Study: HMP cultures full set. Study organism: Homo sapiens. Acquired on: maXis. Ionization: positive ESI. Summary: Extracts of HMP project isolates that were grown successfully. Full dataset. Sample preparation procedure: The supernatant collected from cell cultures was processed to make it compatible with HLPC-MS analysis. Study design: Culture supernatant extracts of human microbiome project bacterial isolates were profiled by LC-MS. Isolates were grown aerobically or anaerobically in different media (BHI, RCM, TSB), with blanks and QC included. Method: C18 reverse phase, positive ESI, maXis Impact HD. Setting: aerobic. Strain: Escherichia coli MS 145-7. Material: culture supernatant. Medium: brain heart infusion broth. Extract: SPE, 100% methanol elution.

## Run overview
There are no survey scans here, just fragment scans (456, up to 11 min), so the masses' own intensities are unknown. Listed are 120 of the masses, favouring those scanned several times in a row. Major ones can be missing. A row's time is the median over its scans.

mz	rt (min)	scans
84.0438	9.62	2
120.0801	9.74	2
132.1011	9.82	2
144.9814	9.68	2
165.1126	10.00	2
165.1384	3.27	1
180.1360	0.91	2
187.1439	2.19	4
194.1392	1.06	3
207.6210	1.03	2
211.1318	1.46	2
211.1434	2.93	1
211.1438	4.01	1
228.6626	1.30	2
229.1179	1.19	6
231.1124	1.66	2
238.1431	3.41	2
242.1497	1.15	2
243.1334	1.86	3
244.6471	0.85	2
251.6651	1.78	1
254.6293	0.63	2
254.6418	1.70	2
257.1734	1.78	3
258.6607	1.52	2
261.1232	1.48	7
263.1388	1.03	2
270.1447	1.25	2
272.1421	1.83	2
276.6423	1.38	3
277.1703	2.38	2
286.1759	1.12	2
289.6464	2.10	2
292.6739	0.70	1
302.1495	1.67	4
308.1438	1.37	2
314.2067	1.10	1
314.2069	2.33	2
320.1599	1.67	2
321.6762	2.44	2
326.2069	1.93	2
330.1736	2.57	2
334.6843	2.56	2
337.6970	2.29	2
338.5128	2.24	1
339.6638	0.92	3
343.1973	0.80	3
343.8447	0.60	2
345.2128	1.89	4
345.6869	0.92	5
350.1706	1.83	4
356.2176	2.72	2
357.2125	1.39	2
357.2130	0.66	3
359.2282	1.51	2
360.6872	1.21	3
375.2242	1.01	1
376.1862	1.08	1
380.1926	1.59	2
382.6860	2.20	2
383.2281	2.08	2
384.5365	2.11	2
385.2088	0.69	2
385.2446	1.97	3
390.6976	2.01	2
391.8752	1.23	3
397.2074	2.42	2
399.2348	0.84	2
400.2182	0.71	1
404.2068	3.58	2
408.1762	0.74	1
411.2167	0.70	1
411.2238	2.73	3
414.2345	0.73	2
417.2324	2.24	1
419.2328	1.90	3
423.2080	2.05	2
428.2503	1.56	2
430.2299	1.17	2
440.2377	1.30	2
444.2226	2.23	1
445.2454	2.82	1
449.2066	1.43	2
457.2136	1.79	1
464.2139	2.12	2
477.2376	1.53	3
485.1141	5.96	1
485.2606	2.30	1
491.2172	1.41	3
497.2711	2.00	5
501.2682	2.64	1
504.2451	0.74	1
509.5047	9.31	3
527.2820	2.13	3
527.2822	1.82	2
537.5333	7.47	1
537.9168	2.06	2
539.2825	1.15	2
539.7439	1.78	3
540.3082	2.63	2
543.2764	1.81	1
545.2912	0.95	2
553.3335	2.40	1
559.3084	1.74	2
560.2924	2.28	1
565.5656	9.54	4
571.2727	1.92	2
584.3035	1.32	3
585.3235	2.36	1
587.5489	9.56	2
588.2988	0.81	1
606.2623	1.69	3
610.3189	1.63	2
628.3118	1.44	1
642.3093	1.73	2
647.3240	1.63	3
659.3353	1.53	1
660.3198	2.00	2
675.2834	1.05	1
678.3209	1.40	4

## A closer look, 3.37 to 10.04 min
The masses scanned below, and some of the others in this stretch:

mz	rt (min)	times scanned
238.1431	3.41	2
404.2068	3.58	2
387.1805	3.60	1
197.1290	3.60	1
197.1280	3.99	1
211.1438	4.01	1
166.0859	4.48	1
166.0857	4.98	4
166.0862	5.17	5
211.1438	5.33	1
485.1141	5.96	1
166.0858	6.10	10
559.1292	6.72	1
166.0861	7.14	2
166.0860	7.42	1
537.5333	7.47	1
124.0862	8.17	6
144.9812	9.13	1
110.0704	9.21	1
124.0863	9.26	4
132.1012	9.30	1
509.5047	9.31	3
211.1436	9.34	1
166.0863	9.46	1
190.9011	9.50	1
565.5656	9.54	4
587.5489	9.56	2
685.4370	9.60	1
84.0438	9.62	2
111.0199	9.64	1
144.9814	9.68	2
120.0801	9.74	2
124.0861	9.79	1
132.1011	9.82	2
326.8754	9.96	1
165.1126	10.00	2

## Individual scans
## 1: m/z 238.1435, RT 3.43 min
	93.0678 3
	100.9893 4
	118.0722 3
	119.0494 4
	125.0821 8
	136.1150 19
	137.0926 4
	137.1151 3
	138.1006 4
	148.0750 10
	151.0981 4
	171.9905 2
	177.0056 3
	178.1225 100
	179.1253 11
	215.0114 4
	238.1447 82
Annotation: Likely formula C13H19NO3 ([M+H]+, ion C13H20NO3+). This scan alone may not settle the call. Estimated probability 0.83.
Annotated peaks: m/z 119.0494 C8H7O+; m/z 148.0750 C9H10NO+ loss of C4H10O2; m/z 178.1225 C11H16NO+ loss of C2H4O2; m/z 238.1447 precursor

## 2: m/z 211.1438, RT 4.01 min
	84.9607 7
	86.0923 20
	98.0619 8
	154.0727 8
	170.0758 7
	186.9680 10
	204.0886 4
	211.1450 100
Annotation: Best ion formula, uncertain: C11H19N2O2+.

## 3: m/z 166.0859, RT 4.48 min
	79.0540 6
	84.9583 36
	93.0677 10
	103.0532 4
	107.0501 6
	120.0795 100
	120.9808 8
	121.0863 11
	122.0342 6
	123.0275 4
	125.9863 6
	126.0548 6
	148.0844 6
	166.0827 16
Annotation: [M+H]+ of C9H11NO2; best candidate, uncertain: Phenylalanine, NC(Cc1ccccc1)C(=O)O. Estimated probability 0.65.
Annotated peaks: m/z 79.0540 C6H7+ loss of C3H5NO2; m/z 126.0548 C6H8NO2+ loss of C3H4
Structure candidates for C9H11NO2 [M+H]+, most likely first: Phenylalanine, NC(Cc1ccccc1)C(=O)O (65%); other (35%)

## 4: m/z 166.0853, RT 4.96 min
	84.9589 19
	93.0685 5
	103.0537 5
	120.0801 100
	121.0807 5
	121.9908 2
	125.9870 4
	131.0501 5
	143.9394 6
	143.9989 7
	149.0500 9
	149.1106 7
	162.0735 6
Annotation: [M+H]+ of C9H11NO2, probably Phenylalanine, NC(Cc1ccccc1)C(=O)O. This scan alone may not settle the call. Estimated probability 0.76.
Annotated peaks: m/z 93.0685 C7H9+ from *Cc1ccccc1; m/z 103.0537 C8H7+ loss of CH5NO2
Structure candidates for C9H11NO2 [M+H]+, most likely first: Phenylalanine, NC(Cc1ccccc1)C(=O)O (76%); other (24%)

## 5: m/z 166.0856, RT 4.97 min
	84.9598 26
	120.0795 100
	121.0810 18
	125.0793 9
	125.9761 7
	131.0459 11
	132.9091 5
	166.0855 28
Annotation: [M+H]+ of C9H11NO2, probably Phenylalanine, NC(Cc1ccccc1)C(=O)O. This scan alone may not settle the call. Estimated probability 0.75.
Structure candidates for C9H11NO2 [M+H]+, most likely first: Phenylalanine, NC(Cc1ccccc1)C(=O)O (75%); other (25%)

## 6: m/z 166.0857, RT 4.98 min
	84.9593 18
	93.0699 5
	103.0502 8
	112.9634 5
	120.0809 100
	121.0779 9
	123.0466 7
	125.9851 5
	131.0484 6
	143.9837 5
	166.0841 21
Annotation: [M+H]+ of C9H11NO2; best candidate, uncertain: Phenylalanine, NC(Cc1ccccc1)C(=O)O. Estimated probability 0.64.
Annotated peaks: m/z 93.0699 C7H9+ loss of C2H3NO2; m/z 131.0484 C9H7O+ loss of H2O + NH3; m/z 166.0841 precursor
Structure candidates for C9H11NO2 [M+H]+, most likely first: Phenylalanine, NC(Cc1ccccc1)C(=O)O (64%); other (36%)

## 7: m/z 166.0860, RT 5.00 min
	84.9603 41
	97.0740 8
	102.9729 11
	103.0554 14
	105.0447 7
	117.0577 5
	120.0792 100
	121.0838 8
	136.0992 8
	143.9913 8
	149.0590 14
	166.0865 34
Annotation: [M+H]+ of C9H11NO2; best candidate, uncertain: Phenylalanine, NC(Cc1ccccc1)C(=O)O. Estimated probability 0.64.
Annotated peaks: m/z 149.0590 C9H9O2+ loss of NH3; m/z 166.0865 precursor
Structure candidates for C9H11NO2 [M+H]+, most likely first: Phenylalanine, NC(Cc1ccccc1)C(=O)O (64%); other (36%)

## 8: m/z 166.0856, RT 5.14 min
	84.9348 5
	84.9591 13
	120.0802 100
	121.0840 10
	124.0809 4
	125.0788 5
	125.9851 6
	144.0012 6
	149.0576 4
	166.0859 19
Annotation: [M+H]+ of C9H11NO2, probably Phenylalanine, NC(Cc1ccccc1)C(=O)O. This scan alone may not settle the call. Estimated probability 0.72.
Structure candidates for C9H11NO2 [M+H]+, most likely first: Phenylalanine, NC(Cc1ccccc1)C(=O)O (72%); other (28%)

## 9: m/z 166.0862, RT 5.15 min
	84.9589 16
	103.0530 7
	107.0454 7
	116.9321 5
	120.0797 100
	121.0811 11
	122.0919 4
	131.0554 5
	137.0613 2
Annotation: [M+H]+ of C9H11NO2; best candidate, uncertain: Phenylalanine, NC(Cc1ccccc1)C(=O)O. Estimated probability 0.64.
Annotated peaks: m/z 103.0530 C8H7+ loss of CH5NO2
Structure candidates for C9H11NO2 [M+H]+, most likely first: Phenylalanine, NC(Cc1ccccc1)C(=O)O (64%); other (36%)

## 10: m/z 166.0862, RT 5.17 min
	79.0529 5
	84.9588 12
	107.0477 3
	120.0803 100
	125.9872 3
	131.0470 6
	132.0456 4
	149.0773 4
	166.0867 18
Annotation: [M+H]+ of C9H11NO2; best candidate, uncertain: Phenylalanine, NC(Cc1ccccc1)C(=O)O. Estimated probability 0.66. Likely class: Carboxylic acids and derivatives.
Annotated peaks: m/z 79.0529 C6H7+ loss of C3H5NO2; m/z 166.0867 precursor
Structure candidates for C9H11NO2 [M+H]+, most likely first: Phenylalanine, NC(Cc1ccccc1)C(=O)O (66%); other (34%)

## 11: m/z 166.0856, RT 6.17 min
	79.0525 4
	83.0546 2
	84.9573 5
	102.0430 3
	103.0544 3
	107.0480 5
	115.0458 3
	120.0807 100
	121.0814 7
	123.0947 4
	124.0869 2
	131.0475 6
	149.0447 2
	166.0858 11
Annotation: The ion is C9H12NO2+. Estimated probability 0.92.
Annotated peaks: m/z 107.0480 C7H7O+ loss of C2H5NO; m/z 131.0475 C9H7O+ loss of H2O + NH3; m/z 166.0858 precursor

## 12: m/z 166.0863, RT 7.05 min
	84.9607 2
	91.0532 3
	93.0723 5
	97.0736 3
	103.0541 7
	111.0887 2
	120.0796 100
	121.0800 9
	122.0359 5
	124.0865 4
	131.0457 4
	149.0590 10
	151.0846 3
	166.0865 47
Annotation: [M+H]+ of C9H11NO2, probably Phenylalanine, NC(Cc1ccccc1)C(=O)O. Estimated probability 0.71. Likely class: Carboxylic acids and derivatives.
Annotated peaks: m/z 103.0541 C8H7+ loss of CH5NO2; m/z 149.0590 C9H9O2+ loss of NH3; m/z 166.0865 precursor
Structure candidates for C9H11NO2 [M+H]+, most likely first: Phenylalanine, NC(Cc1ccccc1)C(=O)O (71%); other (29%)

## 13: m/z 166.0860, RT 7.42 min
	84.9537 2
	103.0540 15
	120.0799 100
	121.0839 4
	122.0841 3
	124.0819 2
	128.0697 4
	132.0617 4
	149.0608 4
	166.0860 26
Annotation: [M+H]+ of C9H11NO2, probably Phenylalanine, NC(Cc1ccccc1)C(=O)O. This scan alone may not settle the call. Estimated probability 0.78.
Annotated peaks: m/z 103.0540 C8H7+ loss of CH5NO2; m/z 128.0697 C6H10NO2+ loss of C3H2; m/z 166.0860 precursor
Structure candidates for C9H11NO2 [M+H]+, most likely first: Phenylalanine, NC(Cc1ccccc1)C(=O)O (78%); other (22%)

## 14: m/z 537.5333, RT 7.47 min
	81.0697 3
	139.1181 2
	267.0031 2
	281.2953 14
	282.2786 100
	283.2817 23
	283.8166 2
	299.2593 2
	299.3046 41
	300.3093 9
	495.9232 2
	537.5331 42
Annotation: [M+H]+ of C34H68N2O2; a weak lead is N-[2-(hexadecanoylamino)ethyl]hexadecanamide, CCCCCCCCCCCCCCCC(=O)NCCNC(=O)CCCCCCCCCCCCCCC or something close to it. Estimated probability 0.63. Likely class: Fatty Acyls. This scan alone may not settle the call.
Annotated peaks: m/z 281.2953 C18H37N2+; m/z 282.2786 C18H36NO+; m/z 299.3046 C18H39N2O+; m/z 537.5331 precursor

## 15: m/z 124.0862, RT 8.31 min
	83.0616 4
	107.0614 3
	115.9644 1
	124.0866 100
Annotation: The ion is C6H10N3+. This scan alone may not settle the call.

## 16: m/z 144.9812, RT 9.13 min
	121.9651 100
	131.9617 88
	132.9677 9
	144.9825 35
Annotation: Reads as inorganic or metal-containing ion. Estimated probability 0.80.

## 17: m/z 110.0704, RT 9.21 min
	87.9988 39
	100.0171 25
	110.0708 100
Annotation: Best ion formula, uncertain: C5H8N3+. This scan alone may not settle the call.

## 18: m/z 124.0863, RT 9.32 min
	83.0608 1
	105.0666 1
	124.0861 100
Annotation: The ion is C6H10N3+. This scan alone may not settle the call.

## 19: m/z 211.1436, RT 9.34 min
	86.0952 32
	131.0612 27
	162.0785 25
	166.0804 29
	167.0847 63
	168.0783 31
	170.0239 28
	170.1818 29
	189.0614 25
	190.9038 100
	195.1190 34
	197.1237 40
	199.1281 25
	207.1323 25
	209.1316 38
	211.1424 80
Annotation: The ion is C11H19N2O2+. This scan alone may not settle the call. Some main peaks are unassigned, so the spectrum may be mixed.

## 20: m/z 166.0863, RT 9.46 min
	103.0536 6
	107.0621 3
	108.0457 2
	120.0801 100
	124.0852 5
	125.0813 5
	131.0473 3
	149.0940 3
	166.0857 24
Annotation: [M+H]+ of C9H11NO2, probably Phenylalanine, NC(Cc1ccccc1)C(=O)O. Estimated probability 0.72. Likely class: Carboxylic acids and derivatives.
Annotated peaks: m/z 103.0536 C8H7+ loss of CH5NO2; m/z 166.0857 precursor
Structure candidates for C9H11NO2 [M+H]+, most likely first: Phenylalanine, NC(Cc1ccccc1)C(=O)O (72%); other (28%)

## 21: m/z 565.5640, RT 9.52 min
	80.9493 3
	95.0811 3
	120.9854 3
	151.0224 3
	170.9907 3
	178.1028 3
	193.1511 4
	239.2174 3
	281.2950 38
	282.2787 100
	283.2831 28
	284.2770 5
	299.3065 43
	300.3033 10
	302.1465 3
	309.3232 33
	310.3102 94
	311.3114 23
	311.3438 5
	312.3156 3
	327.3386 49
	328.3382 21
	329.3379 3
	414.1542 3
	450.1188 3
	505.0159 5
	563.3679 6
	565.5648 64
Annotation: Likely N-[2-(hexadecanoylamino)ethyl]octadecanamide, CCCCCCCCCCCCCCCCCC(=O)NCCNC(=O)CCCCCCCCCCCCCCC or a close isomer (C36H72N2O2, [M+H]+). Estimated probability 0.72.
Annotated peaks: m/z 281.2950 C18H37N2+; m/z 282.2787 C18H36NO+; m/z 299.3065 C18H39N2O+; m/z 309.3232 C20H41N2+; m/z 310.3102 C20H40NO+; m/z 327.3386 C20H43N2O+; m/z 565.5648 precursor

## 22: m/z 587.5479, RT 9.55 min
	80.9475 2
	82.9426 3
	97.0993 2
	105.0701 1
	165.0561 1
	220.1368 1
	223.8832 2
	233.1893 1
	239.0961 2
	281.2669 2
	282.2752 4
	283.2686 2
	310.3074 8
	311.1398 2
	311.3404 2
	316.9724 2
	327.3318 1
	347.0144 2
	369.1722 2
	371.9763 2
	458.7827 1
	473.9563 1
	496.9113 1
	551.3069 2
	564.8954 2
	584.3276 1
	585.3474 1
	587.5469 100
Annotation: Comes out with scan 21, and the two masses fit one molecule, C36H72N2O2, as [M+H]+ there and [M+Na]+ here. So this ion is probably C36H72N2NaO2+.

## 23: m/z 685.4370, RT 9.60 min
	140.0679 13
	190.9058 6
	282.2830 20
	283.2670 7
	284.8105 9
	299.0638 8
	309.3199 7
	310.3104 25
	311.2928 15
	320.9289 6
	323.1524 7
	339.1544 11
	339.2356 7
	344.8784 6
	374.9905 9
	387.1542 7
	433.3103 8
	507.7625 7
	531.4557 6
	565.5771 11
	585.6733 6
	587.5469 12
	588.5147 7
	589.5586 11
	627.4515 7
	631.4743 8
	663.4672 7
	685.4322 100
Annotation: Best ion formula, uncertain: C42H63NaO4P+. This scan alone may not settle the call.

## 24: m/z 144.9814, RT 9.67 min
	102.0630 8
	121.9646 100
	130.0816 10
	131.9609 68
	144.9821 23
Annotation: Likely formula C2H6ClO3P ([M+H]+, ion C2H7ClO3P+). Some main peaks are unassigned, so the spectrum may be mixed.

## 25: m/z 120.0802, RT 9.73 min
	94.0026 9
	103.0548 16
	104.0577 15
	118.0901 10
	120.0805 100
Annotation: The ion is C8H10N+.

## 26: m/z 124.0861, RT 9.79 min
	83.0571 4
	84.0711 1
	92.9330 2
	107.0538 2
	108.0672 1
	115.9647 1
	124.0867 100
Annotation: The ion is C6H10N3+. This scan alone may not settle the call.

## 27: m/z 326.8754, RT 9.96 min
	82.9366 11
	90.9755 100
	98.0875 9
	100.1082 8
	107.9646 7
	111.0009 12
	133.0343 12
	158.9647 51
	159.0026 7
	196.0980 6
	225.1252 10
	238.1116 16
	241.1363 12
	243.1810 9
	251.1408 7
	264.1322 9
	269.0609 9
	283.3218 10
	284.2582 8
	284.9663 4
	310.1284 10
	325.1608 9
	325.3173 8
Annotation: Probably not a sample metabolite as such: salt cluster ion, C2H4O4Cl2F3Na3K+. This scan alone may not settle the call. Estimated probability 0.95.

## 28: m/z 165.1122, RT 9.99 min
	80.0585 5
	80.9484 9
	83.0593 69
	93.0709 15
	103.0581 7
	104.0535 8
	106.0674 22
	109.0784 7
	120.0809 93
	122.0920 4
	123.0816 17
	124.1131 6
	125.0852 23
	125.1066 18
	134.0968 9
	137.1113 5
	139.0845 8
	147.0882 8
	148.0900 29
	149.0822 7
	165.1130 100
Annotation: Best ion formula, uncertain: C8H13N4+. This scan alone may not settle the call.

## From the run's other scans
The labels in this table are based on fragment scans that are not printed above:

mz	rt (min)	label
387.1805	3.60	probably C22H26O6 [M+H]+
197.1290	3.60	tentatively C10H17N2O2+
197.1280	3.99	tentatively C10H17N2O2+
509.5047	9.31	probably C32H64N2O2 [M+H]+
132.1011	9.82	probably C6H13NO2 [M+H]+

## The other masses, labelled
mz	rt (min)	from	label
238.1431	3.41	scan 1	probably C13H19NO3 [M+H]+
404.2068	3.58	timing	probably [M+NH4]+ of the molecule that gives 387.1805 (C22H26O6)
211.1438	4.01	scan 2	tentatively C11H19N2O2+
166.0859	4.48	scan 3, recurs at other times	tentatively Phenylalanine, C9H11NO2 [M+H]+ (perhaps background, or a peak's tail)
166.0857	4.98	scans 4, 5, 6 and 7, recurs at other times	likely Phenylalanine, C9H11NO2 [M+H]+ (perhaps background, or a peak's tail)
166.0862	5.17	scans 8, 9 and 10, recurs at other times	likely Phenylalanine, C9H11NO2 [M+H]+ (perhaps background, or a peak's tail)
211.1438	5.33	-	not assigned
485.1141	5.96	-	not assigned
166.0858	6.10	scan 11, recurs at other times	C9H12NO2+ (perhaps background, or a peak's tail)
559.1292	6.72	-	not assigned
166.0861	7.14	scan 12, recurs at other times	likely Phenylalanine, C9H11NO2 [M+H]+ (perhaps background, or a peak's tail)
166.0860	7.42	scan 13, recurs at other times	likely Phenylalanine, C9H11NO2 [M+H]+ (perhaps background, or a peak's tail)
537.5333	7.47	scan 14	tentatively N-[2-(hexadecanoylamino)ethyl]hexadecanamide or an isomer, C34H68N2O2 [M+H]+, usually a lab contaminant
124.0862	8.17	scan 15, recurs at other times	probably C6H10N3+ (perhaps background, or a peak's tail)
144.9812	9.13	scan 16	probably an inorganic or metal-containing ion
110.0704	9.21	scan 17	tentatively C5H8N3+
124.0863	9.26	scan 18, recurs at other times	probably C6H10N3+ (perhaps background, or a peak's tail)
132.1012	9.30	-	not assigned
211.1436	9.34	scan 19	probably C11H19N2O2+ (the spectrum may be mixed)
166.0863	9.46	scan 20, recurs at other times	likely Phenylalanine, C9H11NO2 [M+H]+ (perhaps background, or a peak's tail)
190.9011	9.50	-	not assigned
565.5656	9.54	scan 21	likely N-[2-(hexadecanoylamino)ethyl]octadecanamide or an isomer, C36H72N2O2 [M+H]+, usually a lab contaminant
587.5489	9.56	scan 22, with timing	probably [M+Na]+ of the molecule that gives 565.5656 (likely N-[2-(hexadecanoylamino)ethyl]octadecanamide or an isomer), usually a lab contaminant
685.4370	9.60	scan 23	tentatively C42H63NaO4P+
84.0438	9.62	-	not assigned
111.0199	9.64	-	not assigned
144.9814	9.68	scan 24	probably C2H6ClO3P [M+H]+ (the spectrum may be mixed)
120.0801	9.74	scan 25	probably C8H10N+
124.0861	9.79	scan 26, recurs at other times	probably C6H10N3+ (perhaps background, or a peak's tail)
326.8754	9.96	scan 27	probably a salt cluster ion
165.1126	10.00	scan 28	tentatively C8H13N4+

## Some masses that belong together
- At 3.60 min, 2 masses probably come from one molecule, C22H26O6: 387.1805 [M+H]+ and 404.2068 [M+NH4]+.
- At 9.54 min, 2 masses probably come from one molecule, likely N-[2-(hexadecanoylamino)ethyl]octadecanamide or an isomer (C36H72N2O2), usually a lab contaminant: 565.5656 [M+H]+ and 587.5489 [M+Na]+.